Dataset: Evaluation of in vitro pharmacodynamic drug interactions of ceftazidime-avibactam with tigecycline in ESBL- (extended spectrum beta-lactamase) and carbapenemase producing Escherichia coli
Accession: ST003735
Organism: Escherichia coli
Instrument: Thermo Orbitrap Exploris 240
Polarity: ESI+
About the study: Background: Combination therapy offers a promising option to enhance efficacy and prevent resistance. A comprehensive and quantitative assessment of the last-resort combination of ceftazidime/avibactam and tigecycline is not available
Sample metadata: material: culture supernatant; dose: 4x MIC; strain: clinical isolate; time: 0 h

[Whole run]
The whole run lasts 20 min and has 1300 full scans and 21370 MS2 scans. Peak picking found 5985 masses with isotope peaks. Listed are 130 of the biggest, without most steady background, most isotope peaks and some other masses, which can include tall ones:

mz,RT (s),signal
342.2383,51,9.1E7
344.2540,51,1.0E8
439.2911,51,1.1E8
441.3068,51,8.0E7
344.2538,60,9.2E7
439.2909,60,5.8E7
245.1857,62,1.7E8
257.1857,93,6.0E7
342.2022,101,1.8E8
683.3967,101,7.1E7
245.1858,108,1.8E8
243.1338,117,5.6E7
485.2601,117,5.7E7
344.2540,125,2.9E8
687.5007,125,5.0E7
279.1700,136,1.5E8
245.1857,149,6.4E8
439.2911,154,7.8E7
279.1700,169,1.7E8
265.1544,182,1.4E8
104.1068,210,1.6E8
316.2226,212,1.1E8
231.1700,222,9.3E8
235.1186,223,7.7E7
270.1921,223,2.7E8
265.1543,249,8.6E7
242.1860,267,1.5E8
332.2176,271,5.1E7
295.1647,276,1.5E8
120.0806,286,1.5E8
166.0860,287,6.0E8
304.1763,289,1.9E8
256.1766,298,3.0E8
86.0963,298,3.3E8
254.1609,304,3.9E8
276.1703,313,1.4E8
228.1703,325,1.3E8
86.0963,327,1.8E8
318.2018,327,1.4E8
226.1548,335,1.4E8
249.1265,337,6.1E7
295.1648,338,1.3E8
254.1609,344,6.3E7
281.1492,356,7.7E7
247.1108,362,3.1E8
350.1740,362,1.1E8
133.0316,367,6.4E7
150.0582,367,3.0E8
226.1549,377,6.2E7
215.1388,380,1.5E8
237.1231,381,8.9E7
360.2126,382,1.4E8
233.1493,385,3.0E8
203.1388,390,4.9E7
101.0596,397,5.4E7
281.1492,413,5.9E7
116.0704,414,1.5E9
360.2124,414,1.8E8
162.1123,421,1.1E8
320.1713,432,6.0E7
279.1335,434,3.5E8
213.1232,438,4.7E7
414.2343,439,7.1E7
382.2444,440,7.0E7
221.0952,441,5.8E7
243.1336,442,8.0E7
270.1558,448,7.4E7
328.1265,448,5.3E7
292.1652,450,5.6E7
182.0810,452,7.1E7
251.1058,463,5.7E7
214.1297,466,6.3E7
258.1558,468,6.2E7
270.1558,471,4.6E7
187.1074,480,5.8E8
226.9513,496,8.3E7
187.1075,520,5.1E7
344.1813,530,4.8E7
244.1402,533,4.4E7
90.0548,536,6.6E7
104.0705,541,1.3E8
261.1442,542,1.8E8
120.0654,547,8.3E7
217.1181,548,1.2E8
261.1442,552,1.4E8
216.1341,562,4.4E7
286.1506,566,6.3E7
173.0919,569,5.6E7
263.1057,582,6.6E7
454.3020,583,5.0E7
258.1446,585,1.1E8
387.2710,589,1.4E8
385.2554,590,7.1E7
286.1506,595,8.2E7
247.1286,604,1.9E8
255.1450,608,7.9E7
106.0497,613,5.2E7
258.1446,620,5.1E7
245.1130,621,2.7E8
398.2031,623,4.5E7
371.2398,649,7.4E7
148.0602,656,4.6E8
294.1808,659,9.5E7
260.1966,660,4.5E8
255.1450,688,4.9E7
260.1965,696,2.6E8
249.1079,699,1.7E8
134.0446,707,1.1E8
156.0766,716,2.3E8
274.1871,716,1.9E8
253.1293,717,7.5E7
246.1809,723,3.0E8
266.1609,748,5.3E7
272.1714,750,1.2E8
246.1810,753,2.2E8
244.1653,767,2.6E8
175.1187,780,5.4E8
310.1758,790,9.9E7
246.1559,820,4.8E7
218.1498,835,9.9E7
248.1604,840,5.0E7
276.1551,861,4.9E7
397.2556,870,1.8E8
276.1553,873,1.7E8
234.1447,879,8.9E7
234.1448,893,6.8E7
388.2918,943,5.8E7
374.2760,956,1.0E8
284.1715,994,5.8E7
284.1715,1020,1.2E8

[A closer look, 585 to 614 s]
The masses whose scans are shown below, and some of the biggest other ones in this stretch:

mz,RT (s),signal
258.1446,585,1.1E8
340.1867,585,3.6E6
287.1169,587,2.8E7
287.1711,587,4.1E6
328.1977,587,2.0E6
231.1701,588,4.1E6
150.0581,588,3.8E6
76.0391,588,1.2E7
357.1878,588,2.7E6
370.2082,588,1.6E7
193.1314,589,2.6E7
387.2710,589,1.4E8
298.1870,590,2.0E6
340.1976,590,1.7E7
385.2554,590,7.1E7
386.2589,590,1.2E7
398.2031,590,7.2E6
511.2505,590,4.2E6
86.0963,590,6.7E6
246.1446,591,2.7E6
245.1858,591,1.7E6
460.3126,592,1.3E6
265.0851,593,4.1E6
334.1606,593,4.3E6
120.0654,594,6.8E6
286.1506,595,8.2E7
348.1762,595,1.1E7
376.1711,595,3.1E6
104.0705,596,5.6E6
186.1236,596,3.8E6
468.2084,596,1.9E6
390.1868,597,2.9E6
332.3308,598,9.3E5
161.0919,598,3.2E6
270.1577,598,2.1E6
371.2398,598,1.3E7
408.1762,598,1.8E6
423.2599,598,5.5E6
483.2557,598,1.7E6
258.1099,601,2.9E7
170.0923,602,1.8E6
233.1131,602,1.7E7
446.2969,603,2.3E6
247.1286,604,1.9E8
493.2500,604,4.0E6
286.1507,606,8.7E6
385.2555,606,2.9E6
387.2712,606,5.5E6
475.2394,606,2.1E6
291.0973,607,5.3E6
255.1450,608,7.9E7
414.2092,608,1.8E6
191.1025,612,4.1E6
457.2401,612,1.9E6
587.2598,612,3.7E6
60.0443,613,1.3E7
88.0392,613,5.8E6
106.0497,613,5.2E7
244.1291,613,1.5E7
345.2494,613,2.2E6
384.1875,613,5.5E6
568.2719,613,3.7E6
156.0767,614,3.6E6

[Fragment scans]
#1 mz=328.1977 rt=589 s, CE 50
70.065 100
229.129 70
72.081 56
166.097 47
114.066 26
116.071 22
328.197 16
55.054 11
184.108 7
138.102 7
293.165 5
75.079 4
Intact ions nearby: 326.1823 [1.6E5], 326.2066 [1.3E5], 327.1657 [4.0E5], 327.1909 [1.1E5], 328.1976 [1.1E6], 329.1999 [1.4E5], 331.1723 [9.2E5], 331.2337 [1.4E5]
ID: Ion C14H26N5O4+, likely [M+H]+ of C14H25N5O4; structure open.
Peak assignments:
  55.054 C4H7+
  70.065 C4H8N+
  72.081 C4H10N+
  114.066 C4H8N3O+
  116.071 C5H10NO2+
  138.102 C7H12N3+ (loss of C7H14N2O4)
  166.097 C8H12N3O+ (loss of C6H14N2O3)
  184.108 C8H14N3O2+ (loss of C6H12N2O2)
  229.129 C9H17N4O3+ (loss of C5H9NO)
  328.197 C14H26N5O4+ (precursor)
Structure candidates for C14H25N5O4 [M+H]+, most likely first:
  0.10 CC1NC(=NCCCC(NC(=O)C(N)C(C)C)C(=O)O)NC1=O (in silico)
  0.90 none of these

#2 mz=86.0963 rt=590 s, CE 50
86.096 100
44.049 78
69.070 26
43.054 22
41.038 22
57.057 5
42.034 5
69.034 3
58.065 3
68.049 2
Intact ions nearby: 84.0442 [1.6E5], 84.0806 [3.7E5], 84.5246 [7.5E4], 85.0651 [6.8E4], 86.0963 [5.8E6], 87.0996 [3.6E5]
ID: The ion is C5H12N+. May be an in-source fragment.
Peak assignments:
  41.038 C3H5+ (loss of C2H7N)
  42.034 C2H4N+ (loss of C3H8)
  43.054 C3H7+ (loss of C2H5N)
  44.049 C2H6N+ (loss of C3H6)
  69.070 C5H9+ (loss of NH3)
  86.096 C5H12N+ (precursor)

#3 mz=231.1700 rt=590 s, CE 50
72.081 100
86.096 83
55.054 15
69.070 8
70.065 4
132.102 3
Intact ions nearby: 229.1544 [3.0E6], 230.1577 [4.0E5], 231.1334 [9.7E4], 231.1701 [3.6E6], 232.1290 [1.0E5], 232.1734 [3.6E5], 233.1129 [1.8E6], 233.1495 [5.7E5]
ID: [M+H]+, C11H22N2O3, CCC(C)C(NC(=O)C(N)C(C)C)C(=O)O, ValylIsoleucine [level 2] No standard was run, so an isomer is possible.
Peak assignments:
  55.054 C4H7+ (loss of C7H16N2O3)
  70.065 C4H8N+ (loss of C7H15NO3)
  72.081 C4H10N+ (loss of C7H13NO3)
  86.096 C5H12N+ (loss of C6H11NO3)
  132.102 C6H14NO2+ (loss of C5H9NO)

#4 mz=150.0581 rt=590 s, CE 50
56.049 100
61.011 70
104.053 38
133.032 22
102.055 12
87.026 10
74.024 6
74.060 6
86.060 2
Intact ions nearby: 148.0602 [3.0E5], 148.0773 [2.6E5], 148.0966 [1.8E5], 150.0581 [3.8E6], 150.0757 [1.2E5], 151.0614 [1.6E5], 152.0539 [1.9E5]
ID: [M+H]+, C5H11NO2S, CSCCC(N)C(=O)O, Methionine [level 2] No standard was run, so an isomer is possible.
Peak assignments:
  56.049 C3H6N+ (loss of C2H6O2S)
  61.011 C2H5S+ (loss of C3H7NO2)
  74.024 C2H4NO2+ (loss of C3H8S)
  74.060 C3H8NO+ (loss of C2H4OS)
  87.026 C4H7S+ (loss of CH5NO2)
  102.055 C4H8NO2+ (loss of CH4S)
  104.053 C4H10NS+ (loss of CH2O2)
  133.032 C5H9O2S+ (loss of NH3)

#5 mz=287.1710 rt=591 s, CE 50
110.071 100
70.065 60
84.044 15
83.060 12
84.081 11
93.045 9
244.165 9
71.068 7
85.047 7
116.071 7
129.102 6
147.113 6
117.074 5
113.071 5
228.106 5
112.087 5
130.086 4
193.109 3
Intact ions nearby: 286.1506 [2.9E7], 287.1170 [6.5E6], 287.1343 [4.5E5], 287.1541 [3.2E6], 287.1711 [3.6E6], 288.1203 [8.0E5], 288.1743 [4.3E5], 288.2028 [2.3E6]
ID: Ion C12H23N4O4+, likely [M+H]+ of C12H22N4O4; structure open.
Peak assignments:
  70.065 C4H8N+
  83.060 C4H7N2+
  84.044 C4H6NO+
  84.081 C5H10N+
  93.045 C5H5N2+ (loss of C7H18N2O4)
  110.071 C5H8N3+ (loss of C7H15NO4)
  112.087 C5H10N3+ (loss of C7H13NO4)
  113.071 C5H9N2O+ (loss of C7H14N2O3)
  116.071 C5H10NO2+ (loss of C7H13N3O2)
  129.102 C6H13N2O+ (loss of C6H10N2O3)
  130.086 C6H12NO2+ (loss of C6H11N3O2)
  147.113 C6H15N2O2+ (loss of C6H8N2O2)
  244.165 C11H22N3O3+ (loss of HNCO)

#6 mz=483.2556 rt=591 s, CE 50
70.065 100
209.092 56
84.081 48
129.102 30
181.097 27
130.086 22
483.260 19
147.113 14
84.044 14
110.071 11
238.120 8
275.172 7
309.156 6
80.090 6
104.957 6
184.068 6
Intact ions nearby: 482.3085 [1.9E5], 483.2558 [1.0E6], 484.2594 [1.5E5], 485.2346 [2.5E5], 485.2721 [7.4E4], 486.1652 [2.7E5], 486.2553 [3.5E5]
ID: Ion C21H35N6O7+, likely [M+H]+ of C21H34N6O7; structure open.
Peak assignments:
  70.065 C4H8N+
  84.044 C4H6NO+
  84.081 C5H10N+
  110.071 C5H8N3+
  129.102 C6H13N2O+
  130.086 C6H12NO2+
  147.113 C6H15N2O2+
  181.097 C9H13N2O2+
  209.092 C10H13N2O3+
  275.172 C11H23N4O4+
  483.260 C21H35N6O7+ (precursor)
Structure candidates for C21H34N6O7 [M+H]+, most likely first:
  0.21 CC(NC(=O)CNC(=O)C1CCCN1C(=O)C1CCC(=O)N1)C(=O)NC(CCCCN)C(=O)O (in silico)
  0.79 none of these

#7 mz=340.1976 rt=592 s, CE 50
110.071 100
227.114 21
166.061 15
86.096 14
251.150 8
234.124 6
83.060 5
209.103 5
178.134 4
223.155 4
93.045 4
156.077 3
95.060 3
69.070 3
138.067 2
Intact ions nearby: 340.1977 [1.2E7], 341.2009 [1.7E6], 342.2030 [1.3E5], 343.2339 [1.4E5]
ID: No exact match. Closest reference: Histidinyl-Isoleucine, CCC(C)C(NC(=O)C(N)Cc1c[nH]cn1)C(=O)O ([M+H]+ 269.1608), shifted by +71.0371 (+C3H5NO). (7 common, 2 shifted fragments) So [M+H]+ of C15H25N5O4. Suggests an alanine-size residue added. The formula is firmer than the structure.
Peak assignments:
  83.060 C4H7N2+
  86.096 C5H12N+
  93.045 C5H5N2+
  95.060 C5H7N2+
  110.071 C5H8N3+
  138.067 C6H8N3O+
  156.077 C6H10N3O2+ (loss of C9H16N2O2)
  166.061 C7H8N3O2+ (loss of C8H18N2O2)
  178.134 C10H16N3+ (loss of C5H10N2O4)
  209.103 C9H13N4O2+ (loss of C6H13NO2)
  223.155 C11H19N4O+ (loss of C4H7NO3)
  227.114 C9H15N4O3+ (loss of C6H11NO)
  251.150 C12H19N4O2+ (loss of C3H7NO2)

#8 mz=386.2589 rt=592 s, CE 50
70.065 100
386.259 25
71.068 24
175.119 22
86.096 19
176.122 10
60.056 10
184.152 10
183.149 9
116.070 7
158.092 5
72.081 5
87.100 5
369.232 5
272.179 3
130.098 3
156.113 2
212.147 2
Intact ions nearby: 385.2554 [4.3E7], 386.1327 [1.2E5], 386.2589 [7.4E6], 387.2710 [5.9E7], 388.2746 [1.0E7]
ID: Ion C17H33N6O4+, likely [M+H]+ of C17H32N6O4; structure open. Likely class: Polypeptides. The selected precursor is its M+1 isotope peak.

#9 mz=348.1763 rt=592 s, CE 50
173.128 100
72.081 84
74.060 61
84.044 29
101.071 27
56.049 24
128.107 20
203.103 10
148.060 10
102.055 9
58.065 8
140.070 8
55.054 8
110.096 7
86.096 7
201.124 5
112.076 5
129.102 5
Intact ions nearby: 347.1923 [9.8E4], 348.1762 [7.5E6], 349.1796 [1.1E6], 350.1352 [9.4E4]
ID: Ion C14H26N3O7+, likely [M+H]+ of C14H25N3O7; structure open.
Peak assignments:
  55.054 C4H7+
  56.049 C3H6N+
  58.065 C3H8N+
  72.081 C4H10N+
  74.060 C3H8NO+
  84.044 C4H6NO+
  86.096 C5H12N+
  101.071 C4H9N2O+
  102.055 C4H8NO2+
  110.096 C7H12N+
  112.076 C6H10NO+
  128.107 C7H14NO+
  129.102 C6H13N2O+
  140.070 C7H10NO2+
  148.060 C5H10NO4+
  173.128 C8H17N2O2+ (loss of C6H9NO5)
  201.124 C9H17N2O3+ (loss of C5H9NO4)
  203.103 C8H15N2O4+ (loss of C6H11NO3)
Structure candidates for C14H25N3O7 [M+H]+, most likely first:
  0.43 Thr-Val-Glu, CC(C)C(NC(=O)C(N)C(C)O)C(=O)NC(CCC(=O)O)C(=O)O
  0.57 none of these

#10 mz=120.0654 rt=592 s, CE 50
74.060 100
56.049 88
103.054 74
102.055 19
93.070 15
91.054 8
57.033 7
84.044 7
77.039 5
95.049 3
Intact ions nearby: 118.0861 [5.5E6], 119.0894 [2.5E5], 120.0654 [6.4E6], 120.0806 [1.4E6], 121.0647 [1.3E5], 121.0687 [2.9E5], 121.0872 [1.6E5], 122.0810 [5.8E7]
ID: [M+H]+ of C4H9NO3; best candidate, uncertain: threonine, CC(O)C(N)C(=O)O. Likely class: Carboxylic acids and derivatives.
Peak assignments:
  56.049 C3H6N+ (loss of CH2O2 + H2O)
  57.033 C3H5O+ (loss of CH5NO2)
  74.060 C3H8NO+ (loss of CH2O2)
  84.044 C4H6NO+ (loss of 2 H2O)
  102.055 C4H8NO2+ (loss of H2O)
Structure candidates for C4H9NO3 [M+H]+, most likely first:
  0.59 threonine, CC(O)C(N)C(=O)O
  0.07 O=C(O)CNCCO
  0.34 none of these

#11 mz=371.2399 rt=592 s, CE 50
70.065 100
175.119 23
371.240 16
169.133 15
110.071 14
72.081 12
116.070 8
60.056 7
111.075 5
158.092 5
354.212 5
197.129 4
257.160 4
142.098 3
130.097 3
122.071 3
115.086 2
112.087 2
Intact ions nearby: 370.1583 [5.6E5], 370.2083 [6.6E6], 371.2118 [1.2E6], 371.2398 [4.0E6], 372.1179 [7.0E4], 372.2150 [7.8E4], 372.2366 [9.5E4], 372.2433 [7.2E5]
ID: [M+H]+ of C16H30N6O4; a weak lead is prolylvalylarginine, CC(C)C(NC(=O)C1CCCN1)C(=O)NC(CCCN=C(N)N)C(=O)O or something close to it. Likely class: Polypeptides.
Peak assignments:
  70.065 C4H8N+
  72.081 C4H10N+
  110.071 C5H8N3+
  116.070 C5H10NO2+
  158.092 C6H12N3O2+
  169.133 C9H17N2O+
  175.119 C6H15N4O2+ (loss of C10H16N2O2)
  197.129 C10H17N2O2+ (loss of C6H14N4O2)
  371.240 C16H31N6O4+ (precursor)

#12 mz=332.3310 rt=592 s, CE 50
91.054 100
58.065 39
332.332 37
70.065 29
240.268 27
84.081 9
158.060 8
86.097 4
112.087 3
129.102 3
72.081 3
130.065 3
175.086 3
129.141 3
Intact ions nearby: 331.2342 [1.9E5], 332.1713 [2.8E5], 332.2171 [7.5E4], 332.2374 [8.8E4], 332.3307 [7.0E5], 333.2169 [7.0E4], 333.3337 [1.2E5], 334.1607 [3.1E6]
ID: The ion is C23H42N+. Likely class: Benzene and substituted derivatives.
Peak assignments:
  58.065 C3H8N+
  70.065 C4H8N+
  84.081 C5H10N+
  86.097 C5H12N+
  91.054 C7H7+
  240.268 C16H34N+ (loss of C7H8)
  332.332 C23H42N+ (precursor)

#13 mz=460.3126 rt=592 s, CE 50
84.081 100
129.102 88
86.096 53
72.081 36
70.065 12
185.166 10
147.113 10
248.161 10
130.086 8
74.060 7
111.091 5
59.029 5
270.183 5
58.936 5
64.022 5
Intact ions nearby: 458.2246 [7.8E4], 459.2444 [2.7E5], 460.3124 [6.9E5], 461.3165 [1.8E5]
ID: Ion C21H42N5O6+, likely [M+H]+ of C21H41N5O6; structure open. Likely class: Polypeptides.
Peak assignments:
  70.065 C4H8N+
  72.081 C4H10N+
  74.060 C3H8NO+
  84.081 C5H10N+
  86.096 C5H12N+
  111.091 C6H11N2+
  129.102 C6H13N2O+
  130.086 C6H12NO2+
  147.113 C6H15N2O2+
  185.166 C10H21N2O+
  248.161 C10H22N3O4+

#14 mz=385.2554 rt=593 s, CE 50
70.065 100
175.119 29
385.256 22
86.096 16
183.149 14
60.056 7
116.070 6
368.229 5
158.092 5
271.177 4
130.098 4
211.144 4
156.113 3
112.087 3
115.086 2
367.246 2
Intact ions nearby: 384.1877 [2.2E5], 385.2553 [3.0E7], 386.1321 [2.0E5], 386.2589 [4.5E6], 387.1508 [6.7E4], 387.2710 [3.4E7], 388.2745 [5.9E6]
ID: Ion C17H33N6O4+, likely [M+H]+ of C17H32N6O4; structure open. Likely class: Polypeptides.
Peak assignments:
  70.065 C4H8N+
  86.096 C5H12N+
  116.070 C5H10NO2+
  158.092 C6H12N3O2+
  175.119 C6H15N4O2+
  183.149 C10H19N2O+
  271.177 C12H23N4O3+ (loss of C5H10N2O)
  368.229 C17H30N5O4+ (loss of NH3)
  385.256 C17H33N6O4+ (precursor)
Structure candidates for C17H32N6O4 [M+H]+, most likely first:
  0.34 prolylisoleucylarginine, CCC(C)C(NC(=O)C1CCCN1)C(=O)NC(CCCN=C(N)N)C(=O)O
  0.05 Pro-Leu-Arg, CC(C)CC(NC(=O)C1CCCN1)C(=O)NC(CCCN=C(N)N)C(=O)O
  0.61 none of these

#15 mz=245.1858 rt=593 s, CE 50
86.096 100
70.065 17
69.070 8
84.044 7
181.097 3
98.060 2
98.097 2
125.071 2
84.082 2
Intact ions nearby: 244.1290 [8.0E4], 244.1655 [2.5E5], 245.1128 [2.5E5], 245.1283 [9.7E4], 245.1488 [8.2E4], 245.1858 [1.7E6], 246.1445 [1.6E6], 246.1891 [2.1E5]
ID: [M+H]+ of C12H24N2O3; a weak lead is H-Leu-Ile-OH, CCC(C)C(NC(=O)C(N)CC(C)C)C(=O)O or something close to it.
Peak assignments:
  69.070 C5H9+ (loss of C7H16N2O3)
  70.065 C4H8N+ (loss of C8H17NO3)
  84.044 C4H6NO+ (loss of C8H19NO2)
  86.096 C5H12N+ (loss of C7H13NO3)

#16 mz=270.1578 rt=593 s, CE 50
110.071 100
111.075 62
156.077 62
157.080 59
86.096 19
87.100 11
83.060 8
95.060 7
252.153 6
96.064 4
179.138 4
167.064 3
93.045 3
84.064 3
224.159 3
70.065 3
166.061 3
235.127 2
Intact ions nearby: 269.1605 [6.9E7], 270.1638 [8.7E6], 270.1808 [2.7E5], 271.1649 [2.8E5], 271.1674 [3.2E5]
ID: By mass alone: 156.077 C6H10N3O2+, 110.071 C5H8N3+, 95.060 C5H7N2+, 86.096 C5H12N+, 83.060 C4H7N2+. No confident formula. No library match. The spectrum may be mixed.

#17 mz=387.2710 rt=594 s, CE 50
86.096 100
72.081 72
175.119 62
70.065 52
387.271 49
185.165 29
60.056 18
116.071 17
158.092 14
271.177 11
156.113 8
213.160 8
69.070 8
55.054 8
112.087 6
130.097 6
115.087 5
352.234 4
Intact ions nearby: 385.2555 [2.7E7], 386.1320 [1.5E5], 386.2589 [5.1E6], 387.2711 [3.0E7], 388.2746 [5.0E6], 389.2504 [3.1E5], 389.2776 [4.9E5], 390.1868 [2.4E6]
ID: [M+H]+ of C17H34N6O4; a weak lead is VIR, CCC(C)C(NC(=O)C(N)C(C)C)C(=O)NC(CCCN=C(N)N)C(=O)O or something close to it. Likely class: Polypeptides.
Peak assignments:
  55.054 C4H7+
  69.070 C5H9+
  70.065 C4H8N+
  72.081 C4H10N+
  86.096 C5H12N+
  112.087 C5H10N3+
  115.087 C5H11N2O+
  116.071 C5H10NO2+
  130.097 C5H12N3O+
  156.113 C7H14N3O+
  158.092 C6H12N3O2+
  175.119 C6H15N4O2+
  185.165 C10H21N2O+
  213.160 C11H21N2O2+ (loss of C6H14N4O2)
  271.177 C12H23N4O3+ (loss of C5H12N2O)
  352.234 C17H30N5O3+ (loss of H2O + NH3)
  387.271 C17H35N6O4+ (precursor)
Structure candidates for C17H34N6O4 [M+H]+, most likely first:
  0.18 VIR, CCC(C)C(NC(=O)C(N)C(C)C)C(=O)NC(CCCN=C(N)N)C(=O)O
  0.10 valylleucylarginine, CC(C)CC(NC(=O)C(N)C(C)C)C(=O)NC(CCCN=C(N)N)C(=O)O
  0.72 none of these

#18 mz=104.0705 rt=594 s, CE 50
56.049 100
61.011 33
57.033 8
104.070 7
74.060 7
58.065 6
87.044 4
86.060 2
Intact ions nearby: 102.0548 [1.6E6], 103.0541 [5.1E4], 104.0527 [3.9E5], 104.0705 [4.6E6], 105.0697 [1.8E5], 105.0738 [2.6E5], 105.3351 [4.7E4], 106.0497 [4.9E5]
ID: Ion C4H10NO2+, likely [M+H]+ of C4H9NO2; structure open.
Peak assignments:
  56.049 C3H6N+ (loss of CH4O2)
  57.033 C3H5O+ (loss of CH5NO)
  58.065 C3H8N+ (loss of CH2O2)
  74.060 C3H8NO+ (loss of CH2O)
  104.070 C4H10NO2+ (precursor)
Structure candidates for C4H9NO2 [M+H]+, most likely first:
  0.11 (3-aminooxetan-3-yl)methanol, NC1(CO)COC1
  0.89 none of these

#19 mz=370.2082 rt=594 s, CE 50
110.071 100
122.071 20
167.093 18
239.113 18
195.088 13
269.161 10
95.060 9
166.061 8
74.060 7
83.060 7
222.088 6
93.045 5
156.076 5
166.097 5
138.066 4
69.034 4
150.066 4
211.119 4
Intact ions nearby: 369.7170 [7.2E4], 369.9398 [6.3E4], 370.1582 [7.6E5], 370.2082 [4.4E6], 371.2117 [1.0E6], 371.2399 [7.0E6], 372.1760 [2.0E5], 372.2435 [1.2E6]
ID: [M+H]+ of C16H27N5O5; a weak lead is CCC(C)C(NC(=O)C(Cc1cnc[nH]1)NC(=O)C(N)C(C)O)C(=O)O or something close to it.
Peak assignments:
  69.034 C4H5O+
  74.060 C3H8NO+
  83.060 C4H7N2+
  93.045 C5H5N2+
  95.060 C5H7N2+
  110.071 C5H8N3+
  122.071 C6H8N3+
  138.066 C6H8N3O+
  150.066 C7H8N3O+
  156.076 C6H10N3O2+
  166.061 C7H8N3O2+
  166.097 C8H12N3O+
  167.093 C7H11N4O+
  195.088 C8H11N4O2+ (loss of C8H17NO3)
  222.088 C10H12N3O3+ (loss of C6H16N2O2)
  239.113 C10H15N4O3+ (loss of C6H13NO2)
  269.161 C12H21N4O3+ (loss of C4H7NO2)

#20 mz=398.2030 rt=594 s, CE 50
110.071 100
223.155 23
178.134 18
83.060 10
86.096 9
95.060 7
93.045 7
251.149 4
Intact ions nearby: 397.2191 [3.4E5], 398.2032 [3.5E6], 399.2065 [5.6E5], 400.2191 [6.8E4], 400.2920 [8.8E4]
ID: [M+H]+ of C17H27N5O6; a weak lead is CCC(C)C(NC(=O)C(N)Cc1cnc[nH]1)C(=O)NC(CCC(=O)O)C(=O)O or something close to it.
Peak assignments:
  83.060 C4H7N2+
  86.096 C5H12N+
  93.045 C5H5N2+
  95.060 C5H7N2+
  110.071 C5H8N3+
  178.134 C10H16N3+
  223.155 C11H19N4O+ (loss of C6H9NO5)
  251.149 C11H23O6+ (loss of C6H5N5)
Structure candidates for C17H27N5O6 [M+H]+, most likely first:
  0.40 CCC(C)C(NC(=O)C(N)Cc1cnc[nH]1)C(=O)NC(CCC(=O)O)C(=O)O
  0.08 CC(C)CC(NC(=O)C(N)Cc1cnc[nH]1)C(=O)NC(CCC(=O)O)C(=O)O
  0.52 none of these

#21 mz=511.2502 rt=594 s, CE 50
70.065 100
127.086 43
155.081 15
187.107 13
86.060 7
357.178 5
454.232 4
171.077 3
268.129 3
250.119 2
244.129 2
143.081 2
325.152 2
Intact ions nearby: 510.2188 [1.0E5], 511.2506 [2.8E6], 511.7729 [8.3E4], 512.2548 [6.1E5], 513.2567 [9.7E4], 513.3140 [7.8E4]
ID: [M+H]+ of C22H34N6O8; a weak lead is CC(NC(=O)C1CCCN1C(=O)CNC(=O)C1CC(O)CN1C(=O)C1CCCN1C(=O)CN)C(=O)O or something close to it.
Peak assignments:
  70.065 C4H8N+
  86.060 C4H8NO+
  127.086 C6H11N2O+
  155.081 C7H11N2O2+
  187.107 C8H15N2O3+

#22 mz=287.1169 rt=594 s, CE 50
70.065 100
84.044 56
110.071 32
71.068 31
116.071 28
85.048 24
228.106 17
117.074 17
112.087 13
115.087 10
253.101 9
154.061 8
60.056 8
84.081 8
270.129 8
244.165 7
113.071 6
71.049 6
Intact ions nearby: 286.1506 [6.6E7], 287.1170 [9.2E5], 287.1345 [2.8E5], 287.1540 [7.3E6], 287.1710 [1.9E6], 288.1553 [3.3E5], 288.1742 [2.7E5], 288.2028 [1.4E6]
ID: Ion C11H19N4O3S+, likely [M+H]+ of C11H18N4O3S; structure open. A better scan would help confirm this. The spectrum may be mixed.
Peak assignments:
  70.065 C4H8N+
  71.049 C4H7O+
  84.044 C4H6NO+
  84.081 C5H10N+
  110.071 C5H8N3+ (loss of C6H11NO3S)
  112.087 C5H10N3+ (loss of C6H9NO3S)
  113.071 C5H9N2O+ (loss of C6H10N2O2S)
  115.087 C5H11N2O+ (loss of C6H8N2O2S)
  116.071 C5H10NO2+ (loss of C6H9N3OS)
  154.061 C6H8N3O2+ (loss of C5H11NOS)
Structure candidates for C11H18N4O3S [M+H]+, most likely first:
  0.29 Histidylmethionine, CSCCC(NC(=O)C(N)Cc1c[nH]cn1)C(=O)O
  0.05 methionylhistidine, CSCCC(N)C(=O)NC(Cc1cnc[nH]1)C(=O)O
  0.66 none of these

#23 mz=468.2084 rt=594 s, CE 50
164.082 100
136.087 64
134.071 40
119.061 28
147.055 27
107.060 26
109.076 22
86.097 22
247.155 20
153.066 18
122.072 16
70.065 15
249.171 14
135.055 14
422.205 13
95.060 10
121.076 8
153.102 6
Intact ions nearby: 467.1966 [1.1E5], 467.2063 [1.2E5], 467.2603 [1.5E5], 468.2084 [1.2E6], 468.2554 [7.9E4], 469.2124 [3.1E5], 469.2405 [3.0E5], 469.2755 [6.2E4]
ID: Candidate ion formulas, none certain: C20H30N5O8+, score 0.55. The first would be C20H29N5O8 as [M+H]+. Assuming C20H30N5O8+: assigned product ions: 249.171 C13H21N4O+, 247.155 C13H19N4O+, 164.082 C8H10N3O+, 153.102 C8H13N2O+, 153.066 C7H9N2O2+, 147.055 C8H7N2O+, 136.087 C7H10N3+, 135.055 C7H7N2O+, 134.071 C7H8N3+, 122.072 C6H8N3+, 121.076 C7H9N2+, 119.061 C7H7N2+, 109.076 C6H9N2+, 107.060 C6H7N2+, 95.060 C5H7N2+, 86.097 C5H12N+, 70.065 C4H8N+. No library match.

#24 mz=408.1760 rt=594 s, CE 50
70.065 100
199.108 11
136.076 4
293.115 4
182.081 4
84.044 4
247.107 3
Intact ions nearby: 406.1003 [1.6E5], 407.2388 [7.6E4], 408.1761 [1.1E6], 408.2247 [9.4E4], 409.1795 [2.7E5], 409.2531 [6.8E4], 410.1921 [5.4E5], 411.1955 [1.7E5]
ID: Likely Pro-Glu-Tyr, O=C(O)CCC(NC(=O)C1CCCN1)C(=O)NC(Cc1ccc(O)cc1)C(=O)O or a close isomer (C19H25N3O7, [M+H]+).
Peak assignments:
  70.065 C4H8N+
  136.076 C8H10NO+
  199.108 C9H15N2O3+

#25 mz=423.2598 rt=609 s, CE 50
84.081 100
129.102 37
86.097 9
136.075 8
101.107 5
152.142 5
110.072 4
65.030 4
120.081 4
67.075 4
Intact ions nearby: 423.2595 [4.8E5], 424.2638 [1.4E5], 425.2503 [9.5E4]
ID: Ion C21H35N4O5+, likely [M+H]+ of C21H34N4O5; structure open.
Peak assignments:
  84.081 C5H10N+
  86.097 C5H12N+
  101.107 C5H13N2+
  110.072 C5H8N3+
  129.102 C6H13N2O+
  136.075 C8H10NO+
  152.142 C10H18N+

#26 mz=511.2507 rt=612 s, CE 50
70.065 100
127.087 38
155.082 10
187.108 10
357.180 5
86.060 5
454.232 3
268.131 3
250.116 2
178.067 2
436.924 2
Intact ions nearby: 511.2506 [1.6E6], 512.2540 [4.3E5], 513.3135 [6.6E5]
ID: [M+H]+ of C22H34N6O8; a weak lead is CC(NC(=O)C1CCCN1C(=O)CNC(=O)C1CC(O)CN1C(=O)C1CCCN1C(=O)CN)C(=O)O or something close to it. Likely class: Polypeptides.
Peak assignments:
  70.065 C4H8N+
  86.060 C4H8NO+
  127.087 C6H11N2O+
  155.082 C7H11N2O2+
  187.108 C8H15N2O3+
  357.180 C20H25N2O4+ (loss of C2H10N4O4)

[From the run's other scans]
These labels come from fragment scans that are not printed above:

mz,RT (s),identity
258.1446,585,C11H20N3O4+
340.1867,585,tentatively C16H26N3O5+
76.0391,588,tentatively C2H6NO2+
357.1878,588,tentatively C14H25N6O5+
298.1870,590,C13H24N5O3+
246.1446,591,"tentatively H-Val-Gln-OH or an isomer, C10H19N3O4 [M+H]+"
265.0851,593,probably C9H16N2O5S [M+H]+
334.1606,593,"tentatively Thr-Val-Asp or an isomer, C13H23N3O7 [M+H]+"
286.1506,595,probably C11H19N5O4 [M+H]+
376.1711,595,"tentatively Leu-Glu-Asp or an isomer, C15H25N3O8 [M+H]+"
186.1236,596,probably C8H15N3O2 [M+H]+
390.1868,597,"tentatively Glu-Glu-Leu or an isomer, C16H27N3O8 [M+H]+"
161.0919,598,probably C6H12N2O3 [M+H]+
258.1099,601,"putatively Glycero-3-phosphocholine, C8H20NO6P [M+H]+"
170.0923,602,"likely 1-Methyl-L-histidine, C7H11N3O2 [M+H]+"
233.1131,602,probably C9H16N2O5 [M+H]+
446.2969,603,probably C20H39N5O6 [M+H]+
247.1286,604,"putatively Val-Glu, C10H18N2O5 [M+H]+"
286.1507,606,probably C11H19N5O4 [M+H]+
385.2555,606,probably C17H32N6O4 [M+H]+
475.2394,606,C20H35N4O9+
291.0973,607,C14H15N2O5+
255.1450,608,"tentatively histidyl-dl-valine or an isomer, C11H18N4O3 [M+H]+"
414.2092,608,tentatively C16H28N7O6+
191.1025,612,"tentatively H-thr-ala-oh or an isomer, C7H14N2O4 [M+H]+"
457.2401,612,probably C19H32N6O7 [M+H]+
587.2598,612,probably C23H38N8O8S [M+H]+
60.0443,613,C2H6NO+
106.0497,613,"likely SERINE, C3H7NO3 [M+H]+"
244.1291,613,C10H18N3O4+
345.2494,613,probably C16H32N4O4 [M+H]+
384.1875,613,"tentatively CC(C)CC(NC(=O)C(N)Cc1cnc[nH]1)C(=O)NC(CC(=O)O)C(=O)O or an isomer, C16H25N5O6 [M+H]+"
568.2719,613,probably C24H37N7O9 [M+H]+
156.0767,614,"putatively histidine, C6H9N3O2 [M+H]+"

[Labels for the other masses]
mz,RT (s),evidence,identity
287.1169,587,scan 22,probably C11H18N4O3S [M+H]+ (the spectrum may be mixed)
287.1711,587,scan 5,probably C12H22N4O4 [M+H]+
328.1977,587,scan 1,probably C14H25N5O4 [M+H]+
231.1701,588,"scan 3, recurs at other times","putatively ValylIsoleucine or an isomer, C11H22N2O3 [M+H]+ (perhaps background, or a peak's tail)"
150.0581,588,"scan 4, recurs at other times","putatively Methionine, C5H11NO2S [M+H]+ (perhaps background, or a peak's tail)"
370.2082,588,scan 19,"tentatively CCC(C)C(NC(=O)C(Cc1cnc[nH]1)NC(=O)C(N)C(C)O)C(=O)O or an isomer, C16H27N5O5 [M+H]+"
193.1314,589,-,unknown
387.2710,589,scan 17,"tentatively VIR or an isomer, C17H34N6O4 [M+H]+"
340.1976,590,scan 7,probably C15H25N5O4 [M+H]+
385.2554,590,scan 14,probably C17H32N6O4 [M+H]+
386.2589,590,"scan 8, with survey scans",probably an isotope peak of 385.2554
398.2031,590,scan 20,"tentatively CCC(C)C(NC(=O)C(N)Cc1cnc[nH]1)C(=O)NC(CCC(=O)O)C(=O)O or an isomer, C17H27N5O6 [M+H]+"
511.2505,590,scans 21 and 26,"tentatively CC(NC(=O)C1CCCN1C(=O)CNC(=O)C1CC(O)CN1C(=O)C1CCCN1C(=O)CN)C(=O)O or an isomer, C22H34N6O8 [M+H]+"
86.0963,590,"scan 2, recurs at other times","C5H12N+ (perhaps background, or a peak's tail)"
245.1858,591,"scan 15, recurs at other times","tentatively H-Leu-Ile-OH or an isomer, C12H24N2O3 [M+H]+ (perhaps background, or a peak's tail)"
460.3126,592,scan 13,probably C21H41N5O6 [M+H]+
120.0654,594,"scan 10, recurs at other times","tentatively threonine, C4H9NO3 [M+H]+ (perhaps background, or a peak's tail)"
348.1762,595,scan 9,probably C14H25N3O7 [M+H]+
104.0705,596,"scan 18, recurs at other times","probably C4H9NO2 [M+H]+ (perhaps background, or a peak's tail)"
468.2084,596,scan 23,unknown
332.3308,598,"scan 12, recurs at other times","C23H42N+ (perhaps background, or a peak's tail)"
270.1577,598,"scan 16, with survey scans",probably an isotope peak of 269.1605
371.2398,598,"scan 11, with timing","tentatively prolylvalylarginine or an isomer, C16H30N6O4 [M+H]+, though it may just be [2M+H]+ of the molecule that gives 186.1236 (C8H15N3O2)"
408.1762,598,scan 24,"likely Pro-Glu-Tyr or an isomer, C19H25N3O7 [M+H]+"
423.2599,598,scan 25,probably C21H34N4O5 [M+H]+
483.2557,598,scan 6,probably C21H34N6O7 [M+H]+
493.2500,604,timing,probably [2M+H]+ of the molecule that gives 247.1286 (putatively Val-Glu)
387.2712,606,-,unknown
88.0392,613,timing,probably [M+H-H2O]+ of the molecule that gives 106.0497 (likely SERINE)

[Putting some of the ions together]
- At 604 s, 2 masses probably come from one molecule, putatively Val-Glu (C10H18N2O5): 247.1286 [M+H]+ and 493.2500 [2M+H]+.
- At 613 s, 2 masses probably come from one molecule, likely SERINE (C3H7NO3): 106.0497 [M+H]+ and 88.0392 [M+H-H2O]+.